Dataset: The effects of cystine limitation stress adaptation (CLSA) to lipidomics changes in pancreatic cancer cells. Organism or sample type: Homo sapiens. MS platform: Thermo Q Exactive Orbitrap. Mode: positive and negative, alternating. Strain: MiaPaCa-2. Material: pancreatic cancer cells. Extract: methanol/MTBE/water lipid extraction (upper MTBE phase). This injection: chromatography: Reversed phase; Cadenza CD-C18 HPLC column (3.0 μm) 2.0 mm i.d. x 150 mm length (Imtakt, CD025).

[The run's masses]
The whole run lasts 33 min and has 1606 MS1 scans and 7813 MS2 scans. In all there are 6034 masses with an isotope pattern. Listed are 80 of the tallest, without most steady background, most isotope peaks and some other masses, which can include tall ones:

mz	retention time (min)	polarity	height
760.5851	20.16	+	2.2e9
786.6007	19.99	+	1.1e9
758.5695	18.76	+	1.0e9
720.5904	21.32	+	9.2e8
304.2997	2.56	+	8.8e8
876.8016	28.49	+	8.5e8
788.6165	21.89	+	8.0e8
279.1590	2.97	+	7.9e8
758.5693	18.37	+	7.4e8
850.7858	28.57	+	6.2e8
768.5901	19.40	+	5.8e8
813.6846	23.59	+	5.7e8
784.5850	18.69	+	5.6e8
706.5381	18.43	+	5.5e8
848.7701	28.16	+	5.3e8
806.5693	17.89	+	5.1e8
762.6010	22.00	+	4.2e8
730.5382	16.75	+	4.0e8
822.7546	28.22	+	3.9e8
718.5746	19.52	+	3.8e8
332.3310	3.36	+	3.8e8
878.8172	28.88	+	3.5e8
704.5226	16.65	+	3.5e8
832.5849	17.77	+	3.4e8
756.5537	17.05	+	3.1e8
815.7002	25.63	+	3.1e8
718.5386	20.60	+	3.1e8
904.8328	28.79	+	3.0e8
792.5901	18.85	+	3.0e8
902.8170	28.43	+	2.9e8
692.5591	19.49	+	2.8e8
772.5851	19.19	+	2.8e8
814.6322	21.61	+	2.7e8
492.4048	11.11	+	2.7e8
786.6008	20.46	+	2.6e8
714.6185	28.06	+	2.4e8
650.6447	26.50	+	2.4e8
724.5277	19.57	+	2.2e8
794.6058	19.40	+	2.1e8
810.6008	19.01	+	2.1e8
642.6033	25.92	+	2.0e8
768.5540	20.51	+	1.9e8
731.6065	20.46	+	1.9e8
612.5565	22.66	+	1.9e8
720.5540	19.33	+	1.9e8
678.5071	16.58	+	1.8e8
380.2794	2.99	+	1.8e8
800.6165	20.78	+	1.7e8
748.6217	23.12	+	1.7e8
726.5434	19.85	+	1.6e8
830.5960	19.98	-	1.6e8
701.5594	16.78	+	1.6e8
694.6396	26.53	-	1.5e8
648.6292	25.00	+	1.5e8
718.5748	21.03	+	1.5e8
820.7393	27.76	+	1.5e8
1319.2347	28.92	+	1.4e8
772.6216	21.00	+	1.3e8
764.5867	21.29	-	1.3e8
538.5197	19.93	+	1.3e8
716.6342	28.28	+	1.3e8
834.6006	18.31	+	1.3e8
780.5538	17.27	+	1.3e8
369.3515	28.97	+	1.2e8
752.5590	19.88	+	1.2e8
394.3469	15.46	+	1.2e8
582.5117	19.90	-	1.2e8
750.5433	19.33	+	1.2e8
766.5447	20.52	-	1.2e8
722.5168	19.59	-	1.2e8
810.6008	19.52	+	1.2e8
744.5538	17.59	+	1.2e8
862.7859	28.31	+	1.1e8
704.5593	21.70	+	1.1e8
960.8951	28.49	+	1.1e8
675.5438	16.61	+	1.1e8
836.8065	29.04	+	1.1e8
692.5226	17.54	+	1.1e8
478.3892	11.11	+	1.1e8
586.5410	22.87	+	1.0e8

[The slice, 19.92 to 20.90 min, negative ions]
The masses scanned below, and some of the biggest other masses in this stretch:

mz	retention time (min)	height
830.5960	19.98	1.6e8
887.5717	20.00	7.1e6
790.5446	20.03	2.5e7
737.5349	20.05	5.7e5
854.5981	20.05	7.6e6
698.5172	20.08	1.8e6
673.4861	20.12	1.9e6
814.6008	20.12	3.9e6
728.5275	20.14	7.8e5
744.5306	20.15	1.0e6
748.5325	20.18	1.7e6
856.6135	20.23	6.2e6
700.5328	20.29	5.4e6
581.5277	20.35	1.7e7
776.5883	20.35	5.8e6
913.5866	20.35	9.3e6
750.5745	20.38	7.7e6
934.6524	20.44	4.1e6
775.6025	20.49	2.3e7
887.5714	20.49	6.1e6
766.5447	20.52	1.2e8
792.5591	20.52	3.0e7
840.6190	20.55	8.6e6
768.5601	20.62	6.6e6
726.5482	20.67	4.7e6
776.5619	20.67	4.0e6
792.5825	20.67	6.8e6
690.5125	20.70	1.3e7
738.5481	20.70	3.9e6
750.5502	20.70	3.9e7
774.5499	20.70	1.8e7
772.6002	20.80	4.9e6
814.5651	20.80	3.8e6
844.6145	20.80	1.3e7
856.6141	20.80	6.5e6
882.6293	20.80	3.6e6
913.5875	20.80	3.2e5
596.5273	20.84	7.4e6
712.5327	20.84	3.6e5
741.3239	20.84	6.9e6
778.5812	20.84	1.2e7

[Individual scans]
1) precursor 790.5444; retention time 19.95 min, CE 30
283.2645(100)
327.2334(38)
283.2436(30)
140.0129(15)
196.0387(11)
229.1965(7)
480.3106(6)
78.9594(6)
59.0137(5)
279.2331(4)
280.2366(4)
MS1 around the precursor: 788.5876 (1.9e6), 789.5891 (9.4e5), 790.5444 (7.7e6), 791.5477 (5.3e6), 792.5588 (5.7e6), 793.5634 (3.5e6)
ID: Likely formula C45H78NO8P ([M-H]-, ion C45H77NO8P-). Class: Glycerophospholipids.
Fragment ions:
  59.0137 C2H3O2-
  78.9594 O3P-
  140.0129 C2H7NO4P-
  196.0387 C5H11NO5P-
  229.1965 C17H25-
  279.2331 C18H31O2-
  283.2436 C21H31-
  283.2645 C18H35O2-
  327.2334 C22H31O2-

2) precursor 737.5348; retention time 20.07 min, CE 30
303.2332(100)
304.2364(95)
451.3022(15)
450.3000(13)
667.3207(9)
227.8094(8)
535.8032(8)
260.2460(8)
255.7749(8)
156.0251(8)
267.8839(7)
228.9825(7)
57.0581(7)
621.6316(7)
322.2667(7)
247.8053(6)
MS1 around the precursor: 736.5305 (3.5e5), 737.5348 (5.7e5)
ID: Tentative composition C42H75NO7P-.

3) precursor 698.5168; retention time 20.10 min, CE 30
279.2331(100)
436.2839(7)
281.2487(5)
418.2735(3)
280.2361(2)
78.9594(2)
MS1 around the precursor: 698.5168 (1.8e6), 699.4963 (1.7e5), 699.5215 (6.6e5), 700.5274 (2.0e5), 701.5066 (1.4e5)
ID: Likely formula C39H74NO7P ([M-H]-, ion C39H73NO7P-). Class: Glycerophospholipids.
Fragment ions:
  279.2331 C18H31O2-
  281.2487 C18H33O2-
  436.2839 C21H43NO6P-

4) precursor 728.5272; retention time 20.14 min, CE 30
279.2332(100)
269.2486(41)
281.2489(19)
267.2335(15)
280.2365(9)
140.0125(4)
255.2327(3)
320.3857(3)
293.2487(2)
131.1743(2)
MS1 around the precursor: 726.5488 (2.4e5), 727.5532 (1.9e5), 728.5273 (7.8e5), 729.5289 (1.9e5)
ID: PE 35:2, C40H76NO8P, [M-H]-; phosphatidylethanolamine by its class-specific fragments.
Fragment ions:
  267.2335 C17H31O2-
  269.2486 C17H33O2-
  279.2332 C18H31O2-
  281.2489 C18H33O2-

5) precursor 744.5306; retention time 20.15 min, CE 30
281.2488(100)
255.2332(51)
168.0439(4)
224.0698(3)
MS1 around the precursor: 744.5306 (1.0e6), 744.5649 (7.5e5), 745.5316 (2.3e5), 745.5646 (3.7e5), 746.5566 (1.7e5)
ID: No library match. Candidate ion formulas, none certain: C39H75N3O8P- 0.16.

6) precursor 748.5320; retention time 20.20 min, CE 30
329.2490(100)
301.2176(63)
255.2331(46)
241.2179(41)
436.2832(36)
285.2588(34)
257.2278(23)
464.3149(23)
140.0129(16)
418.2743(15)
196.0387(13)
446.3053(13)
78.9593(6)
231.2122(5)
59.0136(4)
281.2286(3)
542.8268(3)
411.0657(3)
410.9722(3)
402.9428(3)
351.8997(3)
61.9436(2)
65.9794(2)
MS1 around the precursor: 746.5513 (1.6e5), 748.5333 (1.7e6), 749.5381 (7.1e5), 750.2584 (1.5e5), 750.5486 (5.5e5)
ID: Likely formula C43H76NO7P ([M-H]-, ion C43H75NO7P-). Class: Glycerophospholipids.
Fragment ions:
  59.0136 C2H3O2-
  78.9593 O3P-
  140.0129 C2H7NO4P-
  196.0387 C5H11NO5P-
  231.2122 C17H27-
  241.2179 C15H29O2-
  255.2331 C16H31O2-
  257.2278 C19H29-
  285.2588 C21H33-
  301.2176 C20H29O2-
  329.2490 C22H33O2-
  418.2743 C21H41NO5P-
  436.2832 C21H43NO6P-
  446.3053 C23H45NO5P-
  464.3149 C23H47NO6P-

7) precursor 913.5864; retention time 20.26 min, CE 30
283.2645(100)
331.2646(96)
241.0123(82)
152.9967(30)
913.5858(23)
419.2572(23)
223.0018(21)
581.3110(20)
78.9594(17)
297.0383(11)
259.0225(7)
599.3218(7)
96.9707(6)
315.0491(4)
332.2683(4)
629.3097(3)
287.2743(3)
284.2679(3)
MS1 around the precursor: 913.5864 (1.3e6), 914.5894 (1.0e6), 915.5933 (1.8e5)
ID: Likely formula C49H87O13P ([M-H]-, ion C49H86O13P-). Class: Glycerophospholipids.
Fragment ions:
  78.9594 O3P-
  96.9707 H2O4P-
  152.9967 C3H6O5P-
  223.0018 C6H8O7P-
  241.0123 C6H10O8P-
  259.0225 C6H12O9P-
  283.2645 C18H35O2-
  297.0383 C9H14O9P-
  315.0491 C9H16O10P-
  331.2646 C22H35O2-
  419.2572 C21H40O6P-
  581.3110 C27H50O11P-
  599.3218 C27H52O12P-
  913.5858 C49H86O13P- precursor

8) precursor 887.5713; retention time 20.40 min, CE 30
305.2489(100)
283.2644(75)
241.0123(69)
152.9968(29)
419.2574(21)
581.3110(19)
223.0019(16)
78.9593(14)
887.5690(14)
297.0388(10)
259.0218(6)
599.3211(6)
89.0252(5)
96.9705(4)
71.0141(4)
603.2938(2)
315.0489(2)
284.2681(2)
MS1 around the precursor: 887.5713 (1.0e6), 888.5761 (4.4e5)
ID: Likely formula C47H85O13P ([M-H]-, ion C47H84O13P-). Class: Glycerophospholipids.
Fragment ions:
  78.9593 O3P-
  89.0252 C3H5O3-
  96.9705 H2O4P-
  152.9968 C3H6O5P-
  223.0019 C6H8O7P-
  241.0123 C6H10O8P-
  259.0218 C6H12O9P-
  283.2644 C18H35O2-
  297.0388 C9H14O9P-
  305.2489 C20H33O2-
  419.2574 C21H40O6P-
  581.3110 C27H50O11P-
  599.3211 C27H52O12P-
  887.5690 C47H84O13P- precursor

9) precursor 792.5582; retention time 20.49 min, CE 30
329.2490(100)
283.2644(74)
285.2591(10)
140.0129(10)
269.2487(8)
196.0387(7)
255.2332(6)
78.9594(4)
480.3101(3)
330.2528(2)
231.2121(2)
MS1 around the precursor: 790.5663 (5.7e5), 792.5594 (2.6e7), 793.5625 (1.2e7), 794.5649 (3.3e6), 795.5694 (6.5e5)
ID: phosphatidylethanolamine; PE 18:0_22:5; C45H80NO8P; [M-H]-.
Fragment ions:
  78.9594 O3P-
  140.0129 C2H7NO4P-
  196.0387 C5H11NO5P-
  255.2332 C16H31O2-
  269.2487 C17H33O2-
  283.2644 C18H35O2-
  285.2591 C21H33-
  329.2490 C22H33O2-

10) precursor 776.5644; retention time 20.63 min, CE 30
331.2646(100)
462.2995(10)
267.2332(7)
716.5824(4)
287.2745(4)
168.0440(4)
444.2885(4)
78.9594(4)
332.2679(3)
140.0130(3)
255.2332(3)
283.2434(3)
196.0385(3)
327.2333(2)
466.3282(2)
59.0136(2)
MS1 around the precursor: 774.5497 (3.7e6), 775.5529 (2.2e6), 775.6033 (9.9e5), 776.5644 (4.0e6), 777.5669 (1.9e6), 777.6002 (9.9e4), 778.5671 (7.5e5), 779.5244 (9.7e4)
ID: Likely formula C45H80NO7P ([M-H]-, ion C45H79NO7P-). Class: Glycerophospholipids.
Fragment ions:
  267.2332 C17H31O2-
  331.2646 C22H35O2-
  462.2995 C23H45NO6P-

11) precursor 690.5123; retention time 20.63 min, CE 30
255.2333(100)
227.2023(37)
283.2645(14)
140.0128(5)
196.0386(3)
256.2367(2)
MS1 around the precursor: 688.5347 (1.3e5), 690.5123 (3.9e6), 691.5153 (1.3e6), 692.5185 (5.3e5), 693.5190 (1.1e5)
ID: Likely formula C37H74NO8P ([M-H]-, ion C37H73NO8P-). Class: Glycerophospholipids.
Fragment ions:
  140.0128 C2H7NO4P-
  227.2023 C14H27O2-
  255.2333 C16H31O2-
  283.2645 C18H35O2-

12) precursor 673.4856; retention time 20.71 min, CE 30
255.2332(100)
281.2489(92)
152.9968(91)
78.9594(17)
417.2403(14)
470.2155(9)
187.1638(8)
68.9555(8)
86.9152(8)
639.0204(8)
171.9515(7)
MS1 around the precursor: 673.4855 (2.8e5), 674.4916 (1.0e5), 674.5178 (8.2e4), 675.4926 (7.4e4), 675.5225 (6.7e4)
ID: Likely formula C37H71O8P ([M-H]-, ion C37H70O8P-). Class: Glycerophospholipids.
Fragment ions:
  78.9594 O3P-
  152.9968 C3H6O5P-
  255.2332 C16H31O2-
  281.2489 C18H33O2-
  417.2403 C21H38O6P-

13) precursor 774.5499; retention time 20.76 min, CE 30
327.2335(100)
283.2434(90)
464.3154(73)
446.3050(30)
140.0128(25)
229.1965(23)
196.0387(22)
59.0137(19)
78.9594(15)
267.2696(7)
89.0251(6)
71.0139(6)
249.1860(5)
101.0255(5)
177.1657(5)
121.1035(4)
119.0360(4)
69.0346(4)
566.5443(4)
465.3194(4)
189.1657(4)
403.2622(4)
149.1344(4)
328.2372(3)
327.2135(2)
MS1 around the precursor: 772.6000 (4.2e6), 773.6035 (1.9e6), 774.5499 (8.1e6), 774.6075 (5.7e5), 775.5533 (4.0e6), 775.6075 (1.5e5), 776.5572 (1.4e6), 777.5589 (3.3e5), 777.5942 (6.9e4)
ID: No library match. No formula scored well. Fragments with one fitting formula: 89.0251 C3H5O3-, 71.0139 C3H3O2-, 59.0137 C2H3O2-.

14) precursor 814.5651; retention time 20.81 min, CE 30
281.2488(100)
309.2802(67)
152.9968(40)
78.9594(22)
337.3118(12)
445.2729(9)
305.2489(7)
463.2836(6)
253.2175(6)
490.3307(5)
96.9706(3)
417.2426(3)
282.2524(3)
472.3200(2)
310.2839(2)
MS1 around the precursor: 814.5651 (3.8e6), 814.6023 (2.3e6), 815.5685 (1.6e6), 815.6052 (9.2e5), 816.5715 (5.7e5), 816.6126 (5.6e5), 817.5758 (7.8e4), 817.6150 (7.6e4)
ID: Ion formula C44H81NO10P-; adduct and structure open. Class: Glycerophospholipids.
Fragment ions:
  78.9594 O3P-
  152.9968 C3H6O5P-
  253.2175 C16H29O2-
  281.2488 C18H33O2-
  305.2489 C20H33O2-
  309.2802 C20H37O2-
  337.3118 C22H41O2-
  445.2729 C23H42O6P-
  463.2836 C23H44O7P-
  490.3307 C25H49NO6P-

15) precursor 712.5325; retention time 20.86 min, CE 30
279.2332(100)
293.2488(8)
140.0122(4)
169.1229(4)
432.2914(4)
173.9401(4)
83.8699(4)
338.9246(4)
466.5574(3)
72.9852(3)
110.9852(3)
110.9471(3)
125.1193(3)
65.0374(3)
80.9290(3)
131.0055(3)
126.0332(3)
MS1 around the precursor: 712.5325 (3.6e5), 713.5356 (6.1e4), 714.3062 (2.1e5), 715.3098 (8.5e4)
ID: Likely formula C40H76NO7P ([M-H]-, ion C40H75NO7P-). Class: Glycerophospholipids.
Fragment ions:
  140.0122 C2H7NO4P-
  279.2332 C18H31O2-
  293.2488 C19H33O2-

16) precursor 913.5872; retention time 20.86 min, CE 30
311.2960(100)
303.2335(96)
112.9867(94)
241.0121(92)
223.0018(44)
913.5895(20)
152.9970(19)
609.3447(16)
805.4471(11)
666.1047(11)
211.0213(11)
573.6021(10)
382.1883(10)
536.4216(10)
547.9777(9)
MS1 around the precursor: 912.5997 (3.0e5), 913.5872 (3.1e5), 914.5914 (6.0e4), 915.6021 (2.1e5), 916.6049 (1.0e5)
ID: Ion formula C49H86O13P-; adduct and structure open. Class: Glycerophospholipids.
Fragment ions:
  223.0018 C6H8O7P-
  241.0121 C6H10O8P-
  303.2335 C20H31O2-
  311.2960 C20H39O2-
  913.5895 C49H86O13P- precursor

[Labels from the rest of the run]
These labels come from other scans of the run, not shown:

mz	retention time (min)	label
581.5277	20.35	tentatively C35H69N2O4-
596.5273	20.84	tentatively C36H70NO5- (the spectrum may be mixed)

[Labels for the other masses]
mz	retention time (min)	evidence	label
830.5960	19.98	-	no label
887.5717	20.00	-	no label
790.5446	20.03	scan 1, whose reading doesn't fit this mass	no label
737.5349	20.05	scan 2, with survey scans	probably an isotope peak of 736.5316
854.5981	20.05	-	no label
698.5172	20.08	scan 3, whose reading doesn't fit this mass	no label
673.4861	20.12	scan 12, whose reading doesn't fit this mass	no label
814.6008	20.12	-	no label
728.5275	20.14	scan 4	PE 35:2, C40H76NO8P [M-H]-
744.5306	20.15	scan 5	no label
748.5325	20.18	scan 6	probably C43H76NO7P [M-H]-
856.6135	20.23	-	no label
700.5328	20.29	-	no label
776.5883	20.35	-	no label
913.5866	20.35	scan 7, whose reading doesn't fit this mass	no label
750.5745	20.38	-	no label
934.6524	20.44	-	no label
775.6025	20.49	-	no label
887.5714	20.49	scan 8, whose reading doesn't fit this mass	no label
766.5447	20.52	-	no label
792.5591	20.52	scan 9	PE 18:0_22:5, C45H80NO8P [M-H]-
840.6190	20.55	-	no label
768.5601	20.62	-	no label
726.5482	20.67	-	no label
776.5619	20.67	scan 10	probably C45H80NO7P [M-H]-
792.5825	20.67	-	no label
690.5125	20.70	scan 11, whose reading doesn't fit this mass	no label
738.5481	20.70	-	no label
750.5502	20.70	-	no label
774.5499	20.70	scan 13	no label
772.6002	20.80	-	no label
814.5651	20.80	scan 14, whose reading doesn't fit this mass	no label
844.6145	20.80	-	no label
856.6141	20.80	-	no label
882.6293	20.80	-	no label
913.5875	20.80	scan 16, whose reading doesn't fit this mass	no label
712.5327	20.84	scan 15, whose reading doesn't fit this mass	no label
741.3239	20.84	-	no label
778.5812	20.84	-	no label